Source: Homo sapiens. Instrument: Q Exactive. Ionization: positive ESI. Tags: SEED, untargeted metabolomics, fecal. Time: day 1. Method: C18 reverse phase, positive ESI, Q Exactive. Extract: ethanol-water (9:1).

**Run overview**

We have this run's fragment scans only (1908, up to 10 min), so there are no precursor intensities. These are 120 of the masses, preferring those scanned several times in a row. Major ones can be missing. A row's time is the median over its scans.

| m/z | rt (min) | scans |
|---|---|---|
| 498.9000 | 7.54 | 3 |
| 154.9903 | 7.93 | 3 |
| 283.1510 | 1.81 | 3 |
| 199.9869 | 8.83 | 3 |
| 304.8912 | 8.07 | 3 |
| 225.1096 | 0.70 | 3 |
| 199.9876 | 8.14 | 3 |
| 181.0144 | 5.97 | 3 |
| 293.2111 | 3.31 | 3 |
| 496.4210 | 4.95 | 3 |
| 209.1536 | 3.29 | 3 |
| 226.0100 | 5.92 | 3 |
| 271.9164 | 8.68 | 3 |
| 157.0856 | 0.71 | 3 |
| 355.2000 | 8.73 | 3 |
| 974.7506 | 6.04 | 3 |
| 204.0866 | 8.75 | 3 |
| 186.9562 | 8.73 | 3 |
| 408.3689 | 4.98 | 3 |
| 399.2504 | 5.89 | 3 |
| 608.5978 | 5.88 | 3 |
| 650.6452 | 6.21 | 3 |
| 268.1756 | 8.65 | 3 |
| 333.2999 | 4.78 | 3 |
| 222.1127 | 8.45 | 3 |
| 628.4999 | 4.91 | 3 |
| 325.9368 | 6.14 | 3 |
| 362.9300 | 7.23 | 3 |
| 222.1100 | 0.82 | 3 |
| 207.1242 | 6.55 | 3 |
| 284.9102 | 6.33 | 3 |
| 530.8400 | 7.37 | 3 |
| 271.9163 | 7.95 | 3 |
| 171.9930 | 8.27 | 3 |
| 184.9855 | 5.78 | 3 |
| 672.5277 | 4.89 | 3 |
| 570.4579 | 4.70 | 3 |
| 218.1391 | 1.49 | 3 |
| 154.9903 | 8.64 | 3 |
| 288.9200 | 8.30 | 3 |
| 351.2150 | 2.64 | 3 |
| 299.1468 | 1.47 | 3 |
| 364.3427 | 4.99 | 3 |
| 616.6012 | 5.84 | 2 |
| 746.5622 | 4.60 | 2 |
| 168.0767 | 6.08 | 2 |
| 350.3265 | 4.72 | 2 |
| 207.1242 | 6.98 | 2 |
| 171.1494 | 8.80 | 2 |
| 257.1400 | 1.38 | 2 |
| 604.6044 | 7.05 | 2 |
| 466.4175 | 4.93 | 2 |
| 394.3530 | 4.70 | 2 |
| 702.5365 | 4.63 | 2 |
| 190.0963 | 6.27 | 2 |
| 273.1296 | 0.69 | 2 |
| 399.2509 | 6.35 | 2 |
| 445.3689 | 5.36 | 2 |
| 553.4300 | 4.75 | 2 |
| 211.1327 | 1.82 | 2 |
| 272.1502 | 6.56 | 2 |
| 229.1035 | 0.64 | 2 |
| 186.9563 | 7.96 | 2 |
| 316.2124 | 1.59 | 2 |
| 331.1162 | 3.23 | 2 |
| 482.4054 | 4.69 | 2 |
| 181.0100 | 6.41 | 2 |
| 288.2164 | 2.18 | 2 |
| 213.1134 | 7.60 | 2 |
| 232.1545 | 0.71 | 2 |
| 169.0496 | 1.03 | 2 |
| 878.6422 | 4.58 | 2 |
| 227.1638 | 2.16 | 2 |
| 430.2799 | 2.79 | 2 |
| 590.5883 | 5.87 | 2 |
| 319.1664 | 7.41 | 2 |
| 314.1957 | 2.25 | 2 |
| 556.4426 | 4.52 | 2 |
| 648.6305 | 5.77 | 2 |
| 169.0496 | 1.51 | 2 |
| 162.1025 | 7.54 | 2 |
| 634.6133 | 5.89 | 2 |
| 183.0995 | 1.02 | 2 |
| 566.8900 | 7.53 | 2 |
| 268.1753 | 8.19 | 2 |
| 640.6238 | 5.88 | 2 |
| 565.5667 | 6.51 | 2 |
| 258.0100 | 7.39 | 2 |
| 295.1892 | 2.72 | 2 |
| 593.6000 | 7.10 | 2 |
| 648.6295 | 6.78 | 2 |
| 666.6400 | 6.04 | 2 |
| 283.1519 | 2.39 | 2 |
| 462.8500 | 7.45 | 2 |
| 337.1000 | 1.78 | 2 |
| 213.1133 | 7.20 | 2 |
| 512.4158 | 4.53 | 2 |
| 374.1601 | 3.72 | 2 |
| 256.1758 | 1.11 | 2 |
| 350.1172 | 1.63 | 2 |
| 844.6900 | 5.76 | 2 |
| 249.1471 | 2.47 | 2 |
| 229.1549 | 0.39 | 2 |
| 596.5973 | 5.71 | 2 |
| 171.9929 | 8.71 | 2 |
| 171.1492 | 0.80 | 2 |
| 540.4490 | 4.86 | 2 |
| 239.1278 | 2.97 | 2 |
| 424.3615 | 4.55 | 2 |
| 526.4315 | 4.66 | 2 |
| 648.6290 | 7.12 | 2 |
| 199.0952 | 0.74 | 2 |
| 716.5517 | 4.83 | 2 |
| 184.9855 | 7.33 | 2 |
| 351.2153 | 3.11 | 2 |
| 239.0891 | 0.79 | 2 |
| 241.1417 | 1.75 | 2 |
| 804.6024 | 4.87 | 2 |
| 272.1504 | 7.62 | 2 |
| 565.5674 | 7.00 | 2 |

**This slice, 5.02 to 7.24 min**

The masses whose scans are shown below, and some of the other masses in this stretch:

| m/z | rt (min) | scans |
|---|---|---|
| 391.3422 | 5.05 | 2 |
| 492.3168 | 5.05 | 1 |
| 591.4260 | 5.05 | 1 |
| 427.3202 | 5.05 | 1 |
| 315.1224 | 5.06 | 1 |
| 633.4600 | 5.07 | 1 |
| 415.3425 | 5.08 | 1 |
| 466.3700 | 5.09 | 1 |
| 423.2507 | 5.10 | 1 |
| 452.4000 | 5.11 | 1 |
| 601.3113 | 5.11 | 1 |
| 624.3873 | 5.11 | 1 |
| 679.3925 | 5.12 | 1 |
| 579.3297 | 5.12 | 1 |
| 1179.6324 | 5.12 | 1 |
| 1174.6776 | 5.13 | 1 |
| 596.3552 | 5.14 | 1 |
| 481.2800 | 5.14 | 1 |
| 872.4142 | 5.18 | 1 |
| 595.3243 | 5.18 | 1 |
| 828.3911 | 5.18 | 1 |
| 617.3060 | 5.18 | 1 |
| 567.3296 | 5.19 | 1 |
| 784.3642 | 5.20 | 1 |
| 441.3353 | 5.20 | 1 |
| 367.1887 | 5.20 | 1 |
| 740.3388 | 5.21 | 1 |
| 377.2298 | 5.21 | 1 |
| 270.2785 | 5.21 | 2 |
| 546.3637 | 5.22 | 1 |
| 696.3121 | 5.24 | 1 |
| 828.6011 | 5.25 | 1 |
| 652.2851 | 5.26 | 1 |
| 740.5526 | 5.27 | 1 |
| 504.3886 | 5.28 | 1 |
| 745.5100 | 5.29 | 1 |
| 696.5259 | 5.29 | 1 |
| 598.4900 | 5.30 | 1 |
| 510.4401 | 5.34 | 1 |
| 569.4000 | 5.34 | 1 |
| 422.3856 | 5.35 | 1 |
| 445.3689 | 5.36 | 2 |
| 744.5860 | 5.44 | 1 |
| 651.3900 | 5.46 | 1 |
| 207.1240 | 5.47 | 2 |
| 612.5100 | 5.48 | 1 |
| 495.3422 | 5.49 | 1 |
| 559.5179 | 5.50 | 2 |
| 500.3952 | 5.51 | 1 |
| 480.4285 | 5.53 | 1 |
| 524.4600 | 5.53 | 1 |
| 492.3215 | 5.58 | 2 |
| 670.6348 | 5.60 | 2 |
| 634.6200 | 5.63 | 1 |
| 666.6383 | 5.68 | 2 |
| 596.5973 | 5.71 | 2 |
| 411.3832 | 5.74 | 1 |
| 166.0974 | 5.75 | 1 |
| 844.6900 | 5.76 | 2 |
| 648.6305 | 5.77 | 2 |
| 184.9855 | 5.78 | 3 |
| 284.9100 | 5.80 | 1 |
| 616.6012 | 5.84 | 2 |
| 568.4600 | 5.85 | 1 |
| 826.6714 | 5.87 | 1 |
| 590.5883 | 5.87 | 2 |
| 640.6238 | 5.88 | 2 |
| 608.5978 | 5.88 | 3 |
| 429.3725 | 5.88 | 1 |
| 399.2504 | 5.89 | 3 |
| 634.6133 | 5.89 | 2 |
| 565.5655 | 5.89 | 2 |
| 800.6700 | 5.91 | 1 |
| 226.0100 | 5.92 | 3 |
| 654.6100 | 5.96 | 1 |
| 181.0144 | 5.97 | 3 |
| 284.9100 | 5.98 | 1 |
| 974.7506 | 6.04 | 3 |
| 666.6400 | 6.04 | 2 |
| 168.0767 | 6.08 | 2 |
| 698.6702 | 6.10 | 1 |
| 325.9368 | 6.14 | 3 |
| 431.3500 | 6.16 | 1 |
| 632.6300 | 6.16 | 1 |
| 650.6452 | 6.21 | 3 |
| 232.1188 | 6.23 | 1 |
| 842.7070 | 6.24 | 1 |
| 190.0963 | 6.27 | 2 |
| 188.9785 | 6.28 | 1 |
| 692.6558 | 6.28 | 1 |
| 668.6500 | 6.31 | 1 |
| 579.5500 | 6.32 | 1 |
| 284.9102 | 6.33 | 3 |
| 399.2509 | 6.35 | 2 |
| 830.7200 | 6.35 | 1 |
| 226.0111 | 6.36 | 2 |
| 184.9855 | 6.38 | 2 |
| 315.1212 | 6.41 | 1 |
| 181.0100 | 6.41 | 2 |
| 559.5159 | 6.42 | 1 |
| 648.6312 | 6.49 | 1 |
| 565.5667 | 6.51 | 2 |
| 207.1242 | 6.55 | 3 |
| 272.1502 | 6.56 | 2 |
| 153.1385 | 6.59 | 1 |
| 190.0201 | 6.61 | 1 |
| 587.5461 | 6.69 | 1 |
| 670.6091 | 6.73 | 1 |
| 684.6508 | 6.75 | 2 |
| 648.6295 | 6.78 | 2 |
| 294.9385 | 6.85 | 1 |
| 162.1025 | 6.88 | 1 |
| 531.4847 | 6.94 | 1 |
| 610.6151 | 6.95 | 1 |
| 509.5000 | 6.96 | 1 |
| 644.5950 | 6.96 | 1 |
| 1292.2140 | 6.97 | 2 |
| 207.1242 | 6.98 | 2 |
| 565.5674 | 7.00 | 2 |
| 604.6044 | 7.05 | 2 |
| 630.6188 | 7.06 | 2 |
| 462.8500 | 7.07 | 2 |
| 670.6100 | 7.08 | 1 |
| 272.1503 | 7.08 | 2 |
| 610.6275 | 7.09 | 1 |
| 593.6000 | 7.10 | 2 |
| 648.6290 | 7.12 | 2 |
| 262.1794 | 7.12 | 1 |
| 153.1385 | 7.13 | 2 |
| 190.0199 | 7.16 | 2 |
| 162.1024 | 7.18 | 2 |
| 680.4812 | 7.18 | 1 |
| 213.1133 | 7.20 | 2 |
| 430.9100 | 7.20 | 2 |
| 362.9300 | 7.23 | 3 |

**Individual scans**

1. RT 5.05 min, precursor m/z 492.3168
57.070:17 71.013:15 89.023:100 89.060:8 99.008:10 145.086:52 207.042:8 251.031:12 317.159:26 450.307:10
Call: Ion C24H46NO9+, likely [M+NH4]+ of C24H42O9; structure open.
Candidates for C24H42O9 [M+NH4]+, with the chance of each: CCCCOC(=O)CC(OC(CC(=O)OCCCC)C(=O)OCCCC)C(=O)OCCCC (in silico) (0.11); none of these (0.89)
Peaks: m/z 57.070 C4H9+; m/z 71.013 C3H3O2+; m/z 89.023 C3H5O3+; m/z 89.060 C4H9O2+; m/z 99.008 C4H3O3+; m/z 145.086 C7H13O3+; m/z 317.159 C15H25O7+; m/z 450.307 C22H44NO8+ (C2H2O lost)

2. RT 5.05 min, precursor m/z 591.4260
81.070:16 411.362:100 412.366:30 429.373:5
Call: [M+H]+ of C35H58O7; a weak lead is CCC(CCC(C)C1CCC2C3C(=O)C=C4CC(OC5OC(CO)C(O)C(O)C5O)CCC4(C)C3CCC12C)C(C)C or something close to it.
Peaks: m/z 81.070 C6H9+; m/z 411.362 C29H47O+; m/z 429.373 C29H49O2+

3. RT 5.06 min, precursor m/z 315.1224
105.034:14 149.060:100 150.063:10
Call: Likely Diethylene glycol dibenzoate, O=C(OCCOCCOC(=O)c1ccccc1)c1ccccc1 (C18H18O5, [M+H]+).
Candidates for C18H18O5 [M+H]+, with the chance of each: Diethylene glycol dibenzoate, O=C(OCCOCCOC(=O)c1ccccc1)c1ccccc1 (0.84); none of these (0.16)
Peaks: m/z 105.034 C7H5O+ benzoyl; m/z 149.060 C9H9O2+

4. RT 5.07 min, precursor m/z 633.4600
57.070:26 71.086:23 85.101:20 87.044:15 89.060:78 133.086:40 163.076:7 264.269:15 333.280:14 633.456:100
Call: Fragments with one fitting formula: 89.060 C4H9O2+, 87.044 C4H7O2+, 85.101 C6H13+, 71.086 C5H11+, 57.070 C4H9+. Possible markers: 89.060 (polyethylene glycol unit).

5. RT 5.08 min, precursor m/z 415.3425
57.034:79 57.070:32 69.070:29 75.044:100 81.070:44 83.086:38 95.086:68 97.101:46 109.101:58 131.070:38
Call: Ion C24H47O5+, likely [M+H]+ of C24H46O5; structure open.
Candidates for C24H48O6 [M+H-H2O]+, with the chance of each: 3-(2,3-Dihydroxypropoxy)-2-hydroxypropyl stearate, CCCCCCCCCCCCCCCCCC(=O)OCC(O)COCC(O)CO (0.11); [2-(2,3-dihydroxypropoxy)-3-hydroxypropyl] octadecanoate, CCCCCCCCCCCCCCCCCC(=O)OCC(CO)OCC(O)CO (0.03); none of these (0.86)
Peaks: m/z 57.034 C3H5O+; m/z 57.070 C4H9+; m/z 69.070 C5H9+; m/z 75.044 C3H7O2+; m/z 81.070 C6H9+; m/z 83.086 C6H11+; m/z 95.086 C7H11+; m/z 97.101 C7H13+; m/z 109.101 C8H13+; m/z 131.070 C6H11O3+

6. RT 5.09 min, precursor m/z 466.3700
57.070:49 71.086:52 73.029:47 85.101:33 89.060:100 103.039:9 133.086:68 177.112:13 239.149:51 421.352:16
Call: Fragments with one fitting formula: 103.039 C4H7O3+, 89.060 C4H9O2+, 85.101 C6H13+, 73.029 C3H5O2+, 71.086 C5H11+, 57.070 C4H9+. Possible markers: 89.060 (polyethylene glycol unit).

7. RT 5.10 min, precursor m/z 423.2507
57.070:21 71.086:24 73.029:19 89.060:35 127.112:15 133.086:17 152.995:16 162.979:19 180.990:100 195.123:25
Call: Best ion formula, uncertain: C20H40O7P+.
Candidates for C20H39O7P [M+H]+, with the chance of each: (1,4-dioctoxy-1,4-dioxobutan-2-yl)phosphonic acid, CCCCCCCCOC(=O)CC(C(=O)OCCCCCCCC)P(=O)(O)O (0.13); dibutyl 2-dibutoxyphosphorylbutanedioate, CCCCOC(=O)CC(C(=O)OCCCC)P(=O)(OCCCC)OCCCC (0.09); none of these (0.78)
Peaks: m/z 57.070 C4H9+; m/z 71.086 C5H11+; m/z 73.029 C3H5O2+; m/z 89.060 C4H9O2+; m/z 127.112 C8H15O+; m/z 133.086 C6H13O3+; m/z 152.995 C3H6O5P+; m/z 162.979 C4H4O5P+; m/z 180.990 C4H6O6P+

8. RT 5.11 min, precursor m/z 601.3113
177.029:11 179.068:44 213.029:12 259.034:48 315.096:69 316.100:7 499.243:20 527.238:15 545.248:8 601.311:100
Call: Ion C28H51NaO10P+, likely [M+Na]+ of C28H51O10P; structure open.
Peaks: m/z 177.029 C4H11NaO4P+; m/z 179.068 C8H12NaO3+; m/z 213.029 C7H11NaO4P+; m/z 259.034 C8H13NaO6P+; m/z 315.096 C12H21NaO6P+; m/z 527.238 C24H41NaO9P+ (C4H10O lost); m/z 545.248 C24H43NaO10P+ (C4H8 lost); m/z 601.311 C28H51NaO10P+ precursor

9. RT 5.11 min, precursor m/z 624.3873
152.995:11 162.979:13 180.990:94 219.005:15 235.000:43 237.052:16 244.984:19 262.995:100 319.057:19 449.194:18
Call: Best ion formula, uncertain: C30H59NO10P+.
Peaks: m/z 152.995 C3H6O5P+; m/z 162.979 C4H4O5P+; m/z 180.990 C4H6O6P+; m/z 219.005 C7H8O6P+; m/z 235.000 C7H8O7P+; m/z 237.052 C8H14O6P+; m/z 244.984 C8H6O7P+; m/z 262.995 C8H8O8P+; m/z 319.057 C12H16O8P+

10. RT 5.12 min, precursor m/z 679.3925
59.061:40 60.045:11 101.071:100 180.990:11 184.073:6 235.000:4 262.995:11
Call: Fragments with one fitting formula: 101.071 C4H9N2O+, 60.045 C2H6NO+, 59.061 C2H7N2+.

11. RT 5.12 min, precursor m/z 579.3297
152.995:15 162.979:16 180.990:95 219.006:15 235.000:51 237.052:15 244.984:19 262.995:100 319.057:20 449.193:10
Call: Appears at about the same time as scan 8, and the two masses fit one molecule, C28H51O10P, as [M+Na]+ there and [M+H]+ here. The ion is then C28H52O10P+.
Peaks: m/z 152.995 C3H6O5P+; m/z 162.979 C4H4O5P+; m/z 180.990 C4H6O6P+; m/z 219.006 C7H8O6P+; m/z 235.000 C7H8O7P+; m/z 237.052 C8H14O6P+; m/z 244.984 C8H6O7P+; m/z 262.995 C8H8O8P+; m/z 449.193 C20H34O9P+

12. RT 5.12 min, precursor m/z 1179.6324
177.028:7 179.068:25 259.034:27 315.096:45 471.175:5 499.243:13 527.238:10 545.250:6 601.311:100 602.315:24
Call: Comes out with scan 8, and together they fit one molecule, C28H51O10P, as [M+Na]+ there and [2M+Na]+ here. So this ion is probably C56H102NaO20P2+.

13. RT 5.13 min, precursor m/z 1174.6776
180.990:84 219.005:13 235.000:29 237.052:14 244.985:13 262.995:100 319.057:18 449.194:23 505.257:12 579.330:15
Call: Ion C56H106NO20P2+, likely [2M+NH4]+ of C28H51O10P; structure open. Another ion of the same compound would help confirm this.
Peaks: m/z 180.990 C4H6O6P+; m/z 219.005 C7H8O6P+; m/z 235.000 C7H8O7P+; m/z 237.052 C8H14O6P+; m/z 244.985 C8H6O7P+; m/z 262.995 C8H8O8P+; m/z 319.057 C12H16O8P+

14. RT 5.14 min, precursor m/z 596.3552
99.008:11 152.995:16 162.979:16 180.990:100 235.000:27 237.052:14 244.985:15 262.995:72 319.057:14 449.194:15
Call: Comes out with scan 8, and the two masses fit one molecule, C28H51O10P, as [M+Na]+ there and [M+NH4]+ here. That would make the ion C28H55NO10P+.
Candidates for C28H51O10P [M+NH4]+, with the chance of each: CCCCOC(=O)CC(C(=O)OCCCC)P(=O)(OCCCC)C(CC(=O)OCCCC)C(=O)OCCCC (in silico) (0.16); none of these (0.84)
Peaks: m/z 99.008 C4H3O3+; m/z 152.995 C3H6O5P+; m/z 162.979 C4H4O5P+; m/z 180.990 C4H6O6P+; m/z 235.000 C7H8O7P+; m/z 237.052 C8H14O6P+; m/z 244.985 C8H6O7P+; m/z 262.995 C8H8O8P+; m/z 319.057 C12H16O8P+

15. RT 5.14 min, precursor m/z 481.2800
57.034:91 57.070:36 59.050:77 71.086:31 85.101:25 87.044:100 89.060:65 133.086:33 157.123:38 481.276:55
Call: Ion C24H42NaO8+, likely [M+Na]+ of C24H42O8; structure open. Another ion of the same compound would help confirm this.
Peaks: m/z 57.034 C3H5O+; m/z 57.070 C4H9+; m/z 59.050 C3H7O+; m/z 71.086 C5H11+; m/z 85.101 C6H13+; m/z 87.044 C4H7O2+; m/z 89.060 C4H9O2+; m/z 133.086 C6H13O3+; m/z 157.123 C9H17O2+; m/z 481.276 C24H42NaO8+ precursor

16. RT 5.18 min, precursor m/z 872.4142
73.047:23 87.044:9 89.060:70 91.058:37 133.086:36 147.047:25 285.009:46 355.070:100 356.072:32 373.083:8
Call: Reads as siloxane background ion. A better scan would help confirm this.

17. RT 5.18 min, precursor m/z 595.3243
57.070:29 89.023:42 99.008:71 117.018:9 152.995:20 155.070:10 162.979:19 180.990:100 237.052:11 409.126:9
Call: Best ion formula, uncertain: C28H52O11P+.
Peaks: m/z 57.070 C4H9+; m/z 89.023 C3H5O3+; m/z 99.008 C4H3O3+; m/z 117.018 C4H5O4+; m/z 152.995 C3H6O5P+; m/z 155.070 C8H11O3+; m/z 162.979 C4H4O5P+; m/z 180.990 C4H6O6P+; m/z 237.052 C8H14O6P+; m/z 409.126 C16H26O10P+

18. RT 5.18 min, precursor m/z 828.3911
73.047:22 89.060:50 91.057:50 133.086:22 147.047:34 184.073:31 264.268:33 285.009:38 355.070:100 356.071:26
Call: Fragments with one fitting formula: 89.060 C4H9O2+. Possible markers: 89.060 (polyethylene glycol unit).

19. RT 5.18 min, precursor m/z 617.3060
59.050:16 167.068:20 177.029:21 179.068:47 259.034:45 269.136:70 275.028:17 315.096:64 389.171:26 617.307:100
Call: Fragments with one fitting formula: 59.050 C3H7O+.

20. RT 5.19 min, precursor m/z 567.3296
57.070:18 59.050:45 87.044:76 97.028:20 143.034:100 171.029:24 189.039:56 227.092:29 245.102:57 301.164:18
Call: Tentative formulas, best first: C32H48NaO7+ 0.21; C34H47O7+ 0.14. Fragments with one fitting formula: 87.044 C4H7O2+, 59.050 C3H7O+, 57.070 C4H9+.

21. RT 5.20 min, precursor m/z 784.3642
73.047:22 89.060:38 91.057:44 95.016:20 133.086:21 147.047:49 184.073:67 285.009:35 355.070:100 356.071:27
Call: Fragments with one fitting formula: 89.060 C4H9O2+. Possible markers: 89.060 (polyethylene glycol unit).

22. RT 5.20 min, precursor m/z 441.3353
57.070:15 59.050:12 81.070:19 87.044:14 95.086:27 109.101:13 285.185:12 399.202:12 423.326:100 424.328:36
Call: Ion C29H45O3+, likely [M+H]+ of C29H44O3; structure open.
Peaks: m/z 57.070 C4H9+; m/z 59.050 C3H7O+; m/z 81.070 C6H9+; m/z 87.044 C4H7O2+; m/z 95.086 C7H11+; m/z 109.101 C8H13+; m/z 285.185 C19H25O2+; m/z 423.326 C29H43O2+ (H2O lost)

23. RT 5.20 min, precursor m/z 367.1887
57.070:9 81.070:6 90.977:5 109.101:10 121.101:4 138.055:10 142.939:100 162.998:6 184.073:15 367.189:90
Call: Best ion formula, uncertain: C16H32O7P+. The call may need more than this one scan.

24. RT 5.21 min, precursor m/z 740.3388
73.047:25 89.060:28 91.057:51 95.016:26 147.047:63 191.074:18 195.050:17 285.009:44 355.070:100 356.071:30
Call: Fragments with one fitting formula: 89.060 C4H9O2+. Possible markers: 89.060 (polyethylene glycol unit).

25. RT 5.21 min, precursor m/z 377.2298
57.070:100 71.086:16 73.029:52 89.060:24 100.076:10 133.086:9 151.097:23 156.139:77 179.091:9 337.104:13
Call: Best ion formula, uncertain: C22H33O5+. May be an in-source fragment.
Peaks: m/z 57.070 C4H9+; m/z 71.086 C5H11+; m/z 73.029 C3H5O2+; m/z 151.097 C6H15O4+; m/z 179.091 C7H15O5+

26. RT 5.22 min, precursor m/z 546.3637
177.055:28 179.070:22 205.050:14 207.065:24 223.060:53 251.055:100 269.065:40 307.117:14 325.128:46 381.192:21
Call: Ion C28H52NO9+, likely [M+NH4]+ of C28H48O9; structure open.
Peaks: m/z 177.055 C10H9O3+; m/z 179.070 C10H11O3+; m/z 205.050 C11H9O4+; m/z 207.065 C11H11O4+; m/z 223.060 C11H11O5+; m/z 251.055 C12H11O6+; m/z 269.065 C12H13O7+

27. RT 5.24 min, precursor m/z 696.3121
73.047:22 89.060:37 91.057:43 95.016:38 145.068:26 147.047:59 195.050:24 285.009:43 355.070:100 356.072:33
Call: Fragments with one fitting formula: 89.060 C4H9O2+. Possible markers: 89.060 (polyethylene glycol unit).

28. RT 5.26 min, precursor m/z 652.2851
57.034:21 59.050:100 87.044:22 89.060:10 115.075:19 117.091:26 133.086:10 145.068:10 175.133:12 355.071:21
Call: Fragments with one fitting formula: 133.086 C6H13O3+, 89.060 C4H9O2+, 87.044 C4H7O2+, 59.050 C3H7O+, 57.034 C3H5O+.

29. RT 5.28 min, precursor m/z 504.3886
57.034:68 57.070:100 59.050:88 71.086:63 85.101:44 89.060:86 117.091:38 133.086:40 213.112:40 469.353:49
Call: Best ion formula, uncertain: C27H54NO7+.
Peaks: m/z 57.034 C3H5O+; m/z 57.070 C4H9+; m/z 59.050 C3H7O+; m/z 71.086 C5H11+; m/z 85.101 C6H13+; m/z 117.091 C6H13O2+; m/z 213.112 C11H17O4+; m/z 469.353 C27H49O6+ (H2O + NH3 lost)

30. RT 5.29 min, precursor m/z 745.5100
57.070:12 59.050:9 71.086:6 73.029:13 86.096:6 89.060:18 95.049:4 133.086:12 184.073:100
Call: Fragments with one fitting formula: 89.060 C4H9O2+, 86.096 C5H12N+, 73.029 C3H5O2+, 71.086 C5H11+, 59.050 C3H7O+, 57.070 C4H9+. Possible markers: 89.060 (polyethylene glycol unit).

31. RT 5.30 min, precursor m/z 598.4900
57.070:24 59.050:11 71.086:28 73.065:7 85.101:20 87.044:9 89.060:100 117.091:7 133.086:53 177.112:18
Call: [M+NH4]+ of C31H64O9; a weak lead is CCCCCCCCCCCCCCCOCCOCCOCCOCCOCCOCCOCCOCCO or something close to it. Class: Organooxygen compounds.
Peaks: m/z 57.070 C4H9+; m/z 59.050 C3H7O+; m/z 71.086 C5H11+; m/z 73.065 C4H9O+; m/z 85.101 C6H13+; m/z 87.044 C4H7O2+; m/z 117.091 C6H13O2+

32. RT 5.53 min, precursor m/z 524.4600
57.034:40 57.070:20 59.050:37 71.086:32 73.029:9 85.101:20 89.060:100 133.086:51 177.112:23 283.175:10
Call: Fragments with one fitting formula: 89.060 C4H9O2+, 85.101 C6H13+, 73.029 C3H5O2+, 71.086 C5H11+, 59.050 C3H7O+, 57.070 C4H9+, 57.034 C3H5O+. Possible markers: 89.060 (polyethylene glycol unit).

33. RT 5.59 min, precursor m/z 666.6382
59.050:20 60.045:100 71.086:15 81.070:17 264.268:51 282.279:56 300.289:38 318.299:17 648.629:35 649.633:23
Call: A weak lead: Cer 42:1;O3, C42H83NO4, [M+H]+.
Peaks: m/z 59.050 C3H7O+; m/z 60.045 C2H6NO+; m/z 71.086 C5H11+; m/z 81.070 C6H9+; m/z 264.268 C18H34N+; m/z 282.279 C18H36NO+; m/z 300.289 C18H38NO2+; m/z 318.299 C18H40NO3+; m/z 648.629 C42H82NO3+ (H2O lost)

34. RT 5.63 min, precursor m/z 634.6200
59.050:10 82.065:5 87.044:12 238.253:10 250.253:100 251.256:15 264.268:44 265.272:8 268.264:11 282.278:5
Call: Fragments with one fitting formula: 87.044 C4H7O2+, 59.050 C3H7O+.

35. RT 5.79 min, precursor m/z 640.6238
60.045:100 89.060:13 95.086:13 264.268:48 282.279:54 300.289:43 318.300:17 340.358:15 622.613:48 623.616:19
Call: A weak lead: Cer 40:0;O3, C40H81NO4, [M+H]+.
Peaks: m/z 60.045 C2H6NO+; m/z 95.086 C7H11+; m/z 264.268 C18H34N+; m/z 282.279 C18H36NO+; m/z 300.289 C18H38NO2+; m/z 318.300 C18H40NO3+; m/z 340.358 C22H46NO+; m/z 622.613 C40H80NO3+ (H2O lost)

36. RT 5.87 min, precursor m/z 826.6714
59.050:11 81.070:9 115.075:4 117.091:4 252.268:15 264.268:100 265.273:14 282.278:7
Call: Likely the lipid HexCer 42:2;O3 (C48H91NO9, [M+H]+).
Peaks: m/z 59.050 C3H7O+; m/z 81.070 C6H9+; m/z 115.075 C6H11O2+; m/z 117.091 C6H13O2+; m/z 252.268 C17H34N+; m/z 264.268 C18H34N+

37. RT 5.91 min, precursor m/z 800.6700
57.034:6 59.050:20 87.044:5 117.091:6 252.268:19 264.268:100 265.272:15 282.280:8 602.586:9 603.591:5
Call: Fragments with one fitting formula: 87.044 C4H7O2+, 59.050 C3H7O+, 57.034 C3H5O+.

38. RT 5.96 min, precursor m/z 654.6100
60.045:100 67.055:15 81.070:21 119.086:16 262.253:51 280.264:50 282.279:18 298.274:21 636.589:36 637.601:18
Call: Fragments with one fitting formula: 119.086 C9H11+, 81.070 C6H9+, 67.055 C5H7+, 60.045 C2H6NO+.

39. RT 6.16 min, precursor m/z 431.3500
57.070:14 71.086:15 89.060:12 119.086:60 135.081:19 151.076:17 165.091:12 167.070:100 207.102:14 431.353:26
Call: Best ion formula, uncertain: C28H47O3+.
Candidates for C28H46O3 [M+H]+, with the chance of each: CC(=CCC1=C(O)C(C)=C(C)C(=O)C1=O)CCCC(C)CCCC(C)CCCC(C)C (0.15); CC1=C(C)C2=C(CCC(C)(CCCC(C)CCCC(C)CCCC(C)C)O2)C(=O)C1=O (0.13); none of these (0.72)
Peaks: m/z 57.070 C4H9+; m/z 71.086 C5H11+; m/z 119.086 C9H11+; m/z 135.081 C9H11O+; m/z 151.076 C9H11O2+; m/z 165.091 C10H13O2+; m/z 167.070 C9H11O3+; m/z 207.102 C12H15O3+; m/z 431.353 C28H47O3+ precursor

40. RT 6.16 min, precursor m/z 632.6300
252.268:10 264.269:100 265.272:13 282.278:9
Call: Likely the lipid Cer 42:1;O2 (C42H83NO3, [M+H-H2O]+).
Peaks: m/z 252.268 C17H34N+; m/z 264.269 C18H34N+; m/z 282.278 C18H36NO+

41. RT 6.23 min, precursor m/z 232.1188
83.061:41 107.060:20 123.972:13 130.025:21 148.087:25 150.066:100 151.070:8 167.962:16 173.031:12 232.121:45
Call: Ion C11H14N5O+, likely [M+H]+ of C11H13N5O; structure open.
Peaks: m/z 83.061 C4H7N2+; m/z 107.060 C6H7N2+; m/z 148.087 C8H10N3+ (C3H4N2O lost); m/z 150.066 C7H8N3O+ (C4H6N2 lost); m/z 232.121 C11H14N5O+ precursor

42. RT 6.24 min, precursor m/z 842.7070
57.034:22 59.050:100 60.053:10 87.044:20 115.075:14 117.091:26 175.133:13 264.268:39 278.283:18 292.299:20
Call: A weak lead: HexCer 43:1;O3, C49H95NO9, [M+H]+.
Peaks: m/z 57.034 C3H5O+; m/z 59.050 C3H7O+; m/z 87.044 C4H7O2+; m/z 115.075 C6H11O2+; m/z 117.091 C6H13O2+; m/z 175.133 C9H19O3+; m/z 264.268 C18H34N+; m/z 278.283 C19H36N+; m/z 292.299 C20H38N+

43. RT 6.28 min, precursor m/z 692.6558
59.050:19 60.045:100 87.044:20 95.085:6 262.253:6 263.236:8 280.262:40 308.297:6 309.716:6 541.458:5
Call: Fragments with one fitting formula: 95.085 C7H11+, 87.044 C4H7O2+, 60.045 C2H6NO+, 59.050 C3H7O+.

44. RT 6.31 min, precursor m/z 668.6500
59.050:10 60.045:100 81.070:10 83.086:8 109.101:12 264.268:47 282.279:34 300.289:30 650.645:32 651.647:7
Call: A weak lead: Cer 42:0;O3, C42H85NO4, [M+H]+.
Peaks: m/z 59.050 C3H7O+; m/z 60.045 C2H6NO+; m/z 81.070 C6H9+; m/z 83.086 C6H11+; m/z 109.101 C8H13+; m/z 264.268 C18H34N+; m/z 282.279 C18H36NO+; m/z 300.289 C18H38NO2+; m/z 650.645 C42H84NO3+ (H2O lost)

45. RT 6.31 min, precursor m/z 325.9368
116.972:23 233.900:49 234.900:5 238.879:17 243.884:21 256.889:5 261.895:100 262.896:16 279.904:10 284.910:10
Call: Reads as inorganic or metal-containing ion.

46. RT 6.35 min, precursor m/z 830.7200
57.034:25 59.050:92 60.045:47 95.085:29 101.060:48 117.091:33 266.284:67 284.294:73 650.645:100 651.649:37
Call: Fragments with one fitting formula: 95.085 C7H11+, 60.045 C2H6NO+, 59.050 C3H7O+, 57.034 C3H5O+.

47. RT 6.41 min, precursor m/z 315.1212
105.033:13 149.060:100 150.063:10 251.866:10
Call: Likely Diethylene glycol dibenzoate, O=C(OCCOCCOC(=O)c1ccccc1)c1ccccc1 (C18H18O5, [M+H]+).
Candidates for C18H18O5 [M+H]+, with the chance of each: Diethylene glycol dibenzoate, O=C(OCCOCCOC(=O)c1ccccc1)c1ccccc1 (0.84); none of these (0.16)
Peaks: m/z 105.033 C7H5O+ benzoyl; m/z 149.060 C9H9O2+

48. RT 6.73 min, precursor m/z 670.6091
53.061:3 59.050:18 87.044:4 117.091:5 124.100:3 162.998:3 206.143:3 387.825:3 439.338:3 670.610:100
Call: Likely the lipid Cer 42:2;O2 (C42H81NO3, [M+Na]+). Another ion of the same compound would help confirm this.
Peaks: m/z 59.050 C3H7O+; m/z 87.044 C4H7O2+; m/z 117.091 C6H13O2+; m/z 670.610 C42H81NNaO3+ precursor

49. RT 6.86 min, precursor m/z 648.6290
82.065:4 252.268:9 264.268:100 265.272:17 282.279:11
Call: Comes out with scan 48, and together they fit one molecule, C42H81NO3, as [M+Na]+ there and [M+H]+ here. [M+H]+ of Cer 18:1;O2/24:1, C42H81NO3 (rule-based lipid annotation).
Peaks: m/z 82.065 C5H8N+; m/z 252.268 C17H34N+; m/z 264.268 C18H34N+; m/z 282.279 C18H36NO+

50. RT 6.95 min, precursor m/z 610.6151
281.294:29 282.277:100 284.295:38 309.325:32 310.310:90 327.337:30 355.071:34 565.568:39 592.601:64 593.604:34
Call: Unassigned.

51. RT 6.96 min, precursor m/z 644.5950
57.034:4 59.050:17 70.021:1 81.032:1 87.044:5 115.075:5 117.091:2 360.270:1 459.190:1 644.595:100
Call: Likely the lipid Cer 40:1;O2 (C40H79NO3, [M+Na]+). Another ion of the same compound would help confirm this.
Peaks: m/z 57.034 C3H5O+; m/z 59.050 C3H7O+; m/z 81.032 C3H6NaO+; m/z 87.044 C4H7O2+; m/z 115.075 C6H11O2+; m/z 117.091 C6H13O2+; m/z 644.595 C40H79NNaO3+ precursor

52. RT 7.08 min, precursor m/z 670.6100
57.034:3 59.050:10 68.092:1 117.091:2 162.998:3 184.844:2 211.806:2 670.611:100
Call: A weak lead: Cer 42:2;O2, C42H81NO3, [M+Na]+. Another ion of the same compound would help confirm this.
Peaks: m/z 57.034 C3H5O+; m/z 59.050 C3H7O+; m/z 117.091 C6H13O2+; m/z 670.611 C42H81NNaO3+ precursor

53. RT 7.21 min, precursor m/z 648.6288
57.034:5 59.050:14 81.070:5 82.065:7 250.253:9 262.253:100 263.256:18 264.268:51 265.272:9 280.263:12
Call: Comes out with scan 52, and together they fit one molecule, C42H81NO3, as [M+Na]+ there and [M+H]+ here. [M+H]+ of Cer 42:2;O2, C42H81NO3 (rule-based lipid annotation).
Peaks: m/z 57.034 C3H5O+; m/z 59.050 C3H7O+; m/z 81.070 C6H9+; m/z 82.065 C5H8N+; m/z 250.253 C17H32N+; m/z 262.253 C18H32N+; m/z 264.268 C18H34N+; m/z 280.263 C18H34NO+

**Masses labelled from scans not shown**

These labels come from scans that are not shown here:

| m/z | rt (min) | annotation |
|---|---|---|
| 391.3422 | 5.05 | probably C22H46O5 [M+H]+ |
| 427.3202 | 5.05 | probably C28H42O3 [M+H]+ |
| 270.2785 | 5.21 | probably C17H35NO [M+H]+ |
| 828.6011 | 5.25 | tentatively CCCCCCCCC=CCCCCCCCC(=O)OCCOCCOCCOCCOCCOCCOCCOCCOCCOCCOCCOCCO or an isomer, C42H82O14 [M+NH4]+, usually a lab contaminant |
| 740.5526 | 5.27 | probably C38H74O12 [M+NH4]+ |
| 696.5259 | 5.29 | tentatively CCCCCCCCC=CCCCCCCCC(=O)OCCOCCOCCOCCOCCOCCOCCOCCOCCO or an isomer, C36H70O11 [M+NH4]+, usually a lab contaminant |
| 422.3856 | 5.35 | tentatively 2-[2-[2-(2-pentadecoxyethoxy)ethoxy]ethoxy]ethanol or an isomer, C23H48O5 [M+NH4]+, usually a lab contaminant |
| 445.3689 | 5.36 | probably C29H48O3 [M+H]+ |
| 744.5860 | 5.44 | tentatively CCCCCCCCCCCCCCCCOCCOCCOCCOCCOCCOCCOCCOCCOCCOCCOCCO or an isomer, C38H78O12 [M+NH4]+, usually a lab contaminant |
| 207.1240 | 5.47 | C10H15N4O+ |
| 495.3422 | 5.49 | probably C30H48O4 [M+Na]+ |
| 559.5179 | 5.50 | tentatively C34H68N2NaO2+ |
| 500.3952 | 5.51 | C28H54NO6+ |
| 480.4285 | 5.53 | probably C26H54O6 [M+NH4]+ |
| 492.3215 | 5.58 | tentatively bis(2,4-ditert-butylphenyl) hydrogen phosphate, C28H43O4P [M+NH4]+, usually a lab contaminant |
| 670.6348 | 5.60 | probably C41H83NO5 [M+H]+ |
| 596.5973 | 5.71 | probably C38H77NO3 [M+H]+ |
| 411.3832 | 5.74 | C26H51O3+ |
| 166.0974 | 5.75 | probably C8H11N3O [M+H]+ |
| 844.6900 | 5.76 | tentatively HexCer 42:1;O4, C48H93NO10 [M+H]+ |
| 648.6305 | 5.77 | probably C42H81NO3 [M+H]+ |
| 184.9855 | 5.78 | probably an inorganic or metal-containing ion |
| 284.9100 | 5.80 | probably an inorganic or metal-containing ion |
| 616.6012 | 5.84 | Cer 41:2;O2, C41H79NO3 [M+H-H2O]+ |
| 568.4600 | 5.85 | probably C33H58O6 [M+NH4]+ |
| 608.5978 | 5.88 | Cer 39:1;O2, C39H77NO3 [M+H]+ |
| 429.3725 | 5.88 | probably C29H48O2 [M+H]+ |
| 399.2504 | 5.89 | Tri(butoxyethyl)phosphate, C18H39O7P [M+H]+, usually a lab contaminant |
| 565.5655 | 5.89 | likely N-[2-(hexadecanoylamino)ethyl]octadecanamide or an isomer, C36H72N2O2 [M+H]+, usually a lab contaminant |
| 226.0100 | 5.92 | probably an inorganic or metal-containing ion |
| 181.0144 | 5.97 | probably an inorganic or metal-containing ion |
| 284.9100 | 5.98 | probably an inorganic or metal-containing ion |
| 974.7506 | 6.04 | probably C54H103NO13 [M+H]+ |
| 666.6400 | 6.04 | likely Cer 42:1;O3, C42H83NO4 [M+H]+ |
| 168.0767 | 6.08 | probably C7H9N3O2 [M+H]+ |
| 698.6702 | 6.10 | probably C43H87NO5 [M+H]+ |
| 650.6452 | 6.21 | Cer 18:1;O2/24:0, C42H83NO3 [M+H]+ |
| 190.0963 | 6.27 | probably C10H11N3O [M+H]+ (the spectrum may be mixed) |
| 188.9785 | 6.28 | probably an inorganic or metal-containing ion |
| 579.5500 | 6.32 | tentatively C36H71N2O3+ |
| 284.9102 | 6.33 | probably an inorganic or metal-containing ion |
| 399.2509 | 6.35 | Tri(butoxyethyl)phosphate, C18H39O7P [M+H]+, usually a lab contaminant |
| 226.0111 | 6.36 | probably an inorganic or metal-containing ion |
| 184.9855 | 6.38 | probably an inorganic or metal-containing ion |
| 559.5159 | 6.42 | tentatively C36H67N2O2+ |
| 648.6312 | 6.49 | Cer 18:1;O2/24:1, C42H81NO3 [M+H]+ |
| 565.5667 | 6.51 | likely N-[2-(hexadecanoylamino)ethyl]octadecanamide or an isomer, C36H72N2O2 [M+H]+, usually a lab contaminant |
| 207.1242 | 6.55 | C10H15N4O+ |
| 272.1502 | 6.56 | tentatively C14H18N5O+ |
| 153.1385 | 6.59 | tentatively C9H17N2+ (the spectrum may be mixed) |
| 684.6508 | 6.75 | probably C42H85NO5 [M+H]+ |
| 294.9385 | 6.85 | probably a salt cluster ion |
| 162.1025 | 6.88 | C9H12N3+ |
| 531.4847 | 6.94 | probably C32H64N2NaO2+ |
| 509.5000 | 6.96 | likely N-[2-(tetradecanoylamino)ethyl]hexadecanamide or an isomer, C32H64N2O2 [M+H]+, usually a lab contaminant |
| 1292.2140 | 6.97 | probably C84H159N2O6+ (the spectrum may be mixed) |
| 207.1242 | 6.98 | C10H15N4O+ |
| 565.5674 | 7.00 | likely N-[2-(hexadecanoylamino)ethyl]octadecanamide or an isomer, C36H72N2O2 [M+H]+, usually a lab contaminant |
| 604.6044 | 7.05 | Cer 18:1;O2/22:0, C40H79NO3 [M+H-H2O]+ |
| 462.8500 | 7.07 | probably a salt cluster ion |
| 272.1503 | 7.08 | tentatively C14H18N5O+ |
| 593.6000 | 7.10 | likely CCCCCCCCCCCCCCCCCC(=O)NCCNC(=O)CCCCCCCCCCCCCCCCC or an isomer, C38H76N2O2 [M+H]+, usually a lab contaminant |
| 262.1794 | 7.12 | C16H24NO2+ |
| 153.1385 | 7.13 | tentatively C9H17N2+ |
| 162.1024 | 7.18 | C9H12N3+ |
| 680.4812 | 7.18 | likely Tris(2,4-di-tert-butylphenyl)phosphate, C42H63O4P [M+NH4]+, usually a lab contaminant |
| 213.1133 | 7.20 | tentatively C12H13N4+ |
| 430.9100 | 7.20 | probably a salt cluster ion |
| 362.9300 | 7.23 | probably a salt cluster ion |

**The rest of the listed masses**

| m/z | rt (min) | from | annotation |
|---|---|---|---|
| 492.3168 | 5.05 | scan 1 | probably C24H42O9 [M+NH4]+ |
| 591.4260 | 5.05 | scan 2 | tentatively CCC(CCC(C)C1CCC2C3C(=O)C=C4CC(OC5OC(CO)C(O)C(O)C5O)CCC4(C)C3CCC12C)C(C)C or an isomer, C35H58O7 [M+H]+ |
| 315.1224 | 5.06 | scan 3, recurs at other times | likely Diethylene glycol dibenzoate, C18H18O5 [M+H]+, usually a lab contaminant (perhaps background, or a peak's tail) |
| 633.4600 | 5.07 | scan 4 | unlabelled |
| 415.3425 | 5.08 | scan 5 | probably C24H46O5 [M+H]+ |
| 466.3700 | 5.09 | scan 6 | unlabelled |
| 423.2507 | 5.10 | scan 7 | tentatively C20H40O7P+ |
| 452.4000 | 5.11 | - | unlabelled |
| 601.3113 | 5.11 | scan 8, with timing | probably [M+Na]+ of the molecule that gives 596.3552 (C28H51O10P) |
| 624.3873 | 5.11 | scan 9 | tentatively C30H59NO10P+ |
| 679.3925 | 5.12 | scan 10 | unlabelled |
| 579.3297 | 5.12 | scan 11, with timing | probably [M+H]+ of the molecule that gives 596.3552 (C28H51O10P) |
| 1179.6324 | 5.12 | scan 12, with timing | probably [2M+Na]+ of the molecule that gives 596.3552 (C28H51O10P) |
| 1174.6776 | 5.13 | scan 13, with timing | probably [2M+NH4]+ of the molecule that gives 596.3552 (C28H51O10P) |
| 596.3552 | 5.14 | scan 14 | probably C28H51O10P [M+NH4]+ |
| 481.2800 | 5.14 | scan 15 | probably C24H42O8 [M+Na]+ |
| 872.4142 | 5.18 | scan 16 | probably a siloxane background ion, in a PEG-type series, so probably a contaminant |
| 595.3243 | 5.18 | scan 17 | tentatively C28H52O11P+ |
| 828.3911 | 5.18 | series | probably an ethoxylated polymer, in a series 44.026 Da apart in neutral mass |
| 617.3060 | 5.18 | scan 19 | unlabelled |
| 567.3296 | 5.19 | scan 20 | unlabelled |
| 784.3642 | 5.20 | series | probably an ethoxylated polymer, in a series 44.026 Da apart in neutral mass |
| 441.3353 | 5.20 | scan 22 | probably C29H44O3 [M+H]+ |
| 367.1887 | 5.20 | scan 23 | tentatively C16H32O7P+ |
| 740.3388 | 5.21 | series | probably an ethoxylated polymer, in a series 44.026 Da apart in neutral mass |
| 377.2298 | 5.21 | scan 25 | tentatively C22H33O5+ |
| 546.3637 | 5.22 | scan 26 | probably C28H48O9 [M+NH4]+ |
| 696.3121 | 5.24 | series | probably an ethoxylated polymer, in a series 44.026 Da apart in neutral mass |
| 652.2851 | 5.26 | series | probably an ethoxylated polymer, in a series 44.026 Da apart in neutral mass |
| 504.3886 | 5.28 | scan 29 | tentatively C27H54NO7+ |
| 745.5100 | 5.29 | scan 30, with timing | probably [M+Na]+ of the molecule that gives 740.5526 (C38H74O12) |
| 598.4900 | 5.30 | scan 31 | tentatively CCCCCCCCCCCCCCCOCCOCCOCCOCCOCCOCCOCCOCCO or an isomer, C31H64O9 [M+NH4]+, usually a lab contaminant |
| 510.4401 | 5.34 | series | probably an ethoxylated polymer, in a series 44.026 Da apart in neutral mass |
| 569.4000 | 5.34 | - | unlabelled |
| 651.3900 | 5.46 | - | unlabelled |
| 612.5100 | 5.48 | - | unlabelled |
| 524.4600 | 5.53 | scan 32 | unlabelled |
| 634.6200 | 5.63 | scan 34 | unlabelled |
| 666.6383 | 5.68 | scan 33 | tentatively Cer 42:1;O3, C42H83NO4 [M+H]+ |
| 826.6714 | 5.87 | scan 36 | likely HexCer 42:2;O3, C48H91NO9 [M+H]+ |
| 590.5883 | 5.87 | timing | probably [M+H-H2O]+ of the molecule that gives 608.5978 (Cer 39:1;O2) |
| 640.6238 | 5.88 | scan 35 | tentatively Cer 40:0;O3, C40H81NO4 [M+H]+ |
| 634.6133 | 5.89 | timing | probably [M+H]+ of the molecule that gives 616.6012 (Cer 41:2;O2) |
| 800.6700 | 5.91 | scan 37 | unlabelled |
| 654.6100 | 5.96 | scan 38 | unlabelled |
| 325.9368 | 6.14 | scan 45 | probably an inorganic or metal-containing ion |
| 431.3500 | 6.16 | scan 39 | tentatively C28H47O3+ |
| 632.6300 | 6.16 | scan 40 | likely Cer 42:1;O2, C42H83NO3 [M+H-H2O]+ |
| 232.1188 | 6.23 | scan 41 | probably C11H13N5O [M+H]+ |
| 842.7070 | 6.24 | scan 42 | tentatively HexCer 43:1;O3, C49H95NO9 [M+H]+ |
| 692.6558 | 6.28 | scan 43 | unlabelled |
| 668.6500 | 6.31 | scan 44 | tentatively Cer 42:0;O3, C42H85NO4 [M+H]+ |
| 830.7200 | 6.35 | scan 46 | unlabelled |
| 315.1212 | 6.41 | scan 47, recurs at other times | likely Diethylene glycol dibenzoate, C18H18O5 [M+H]+, usually a lab contaminant (perhaps background, or a peak's tail) |
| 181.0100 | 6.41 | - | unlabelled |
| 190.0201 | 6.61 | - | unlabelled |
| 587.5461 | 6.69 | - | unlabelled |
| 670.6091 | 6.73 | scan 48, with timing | probably [M+Na]+ of the molecule that gives 648.6295 (Cer 18:1;O2/24:1) |
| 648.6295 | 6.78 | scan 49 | Cer 18:1;O2/24:1, C42H81NO3 [M+H]+ |
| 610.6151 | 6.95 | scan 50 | unlabelled |
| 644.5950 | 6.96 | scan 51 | likely Cer 40:1;O2, C40H79NO3 [M+Na]+ |
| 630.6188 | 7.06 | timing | probably [M+H-H2O]+ of the molecule that gives 648.6290 (Cer 42:2;O2) |
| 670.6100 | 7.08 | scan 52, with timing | probably [M+Na]+ of the molecule that gives 648.6290 (Cer 42:2;O2) |
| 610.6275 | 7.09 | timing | probably [M+NH4]+ of the molecule that gives 593.6000 (C38H76N2O2), usually a lab contaminant |
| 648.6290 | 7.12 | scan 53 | Cer 42:2;O2, C42H81NO3 [M+H]+ |
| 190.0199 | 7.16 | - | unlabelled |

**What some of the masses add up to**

- At 5.14 min, 5 masses probably come from one molecule, C28H51O10P: 596.3552 [M+NH4]+, 579.3297 [M+H]+, 601.3113 [M+Na]+, 1179.6324 [2M+Na]+ and 1174.6776 [2M+NH4]+.
- At 5.27 min, 2 masses probably come from one molecule, C38H74O12: 740.5526 [M+NH4]+ and 745.5100 [M+Na]+.
- At 5.84 min, 2 masses probably come from one molecule, Cer 41:2;O2 (C41H79NO3): 616.6012 [M+H-H2O]+ and 634.6133 [M+H]+.
- At 5.88 min, 2 masses probably come from one molecule, Cer 39:1;O2 (C39H77NO3): 608.5978 [M+H]+ and 590.5883 [M+H-H2O]+.
- At 6.78 min, 2 masses probably come from one molecule, Cer 18:1;O2/24:1 (C42H81NO3): 648.6295 [M+H]+ and 670.6091 [M+Na]+.
- At 7.10 min, 2 masses probably come from one molecule, likely CCCCCCCCCCCCCCCCCC(=O)NCCNC(=O)CCCCCCCCCCCCCCCCC or an isomer (C38H76N2O2), usually a lab contaminant: 593.6000 [M+H]+ and 610.6275 [M+NH4]+.
- At 7.12 min, 3 masses probably come from one molecule, Cer 42:2;O2 (C42H81NO3): 648.6290 [M+H]+, 670.6100 [M+Na]+ and 630.6188 [M+H-H2O]+.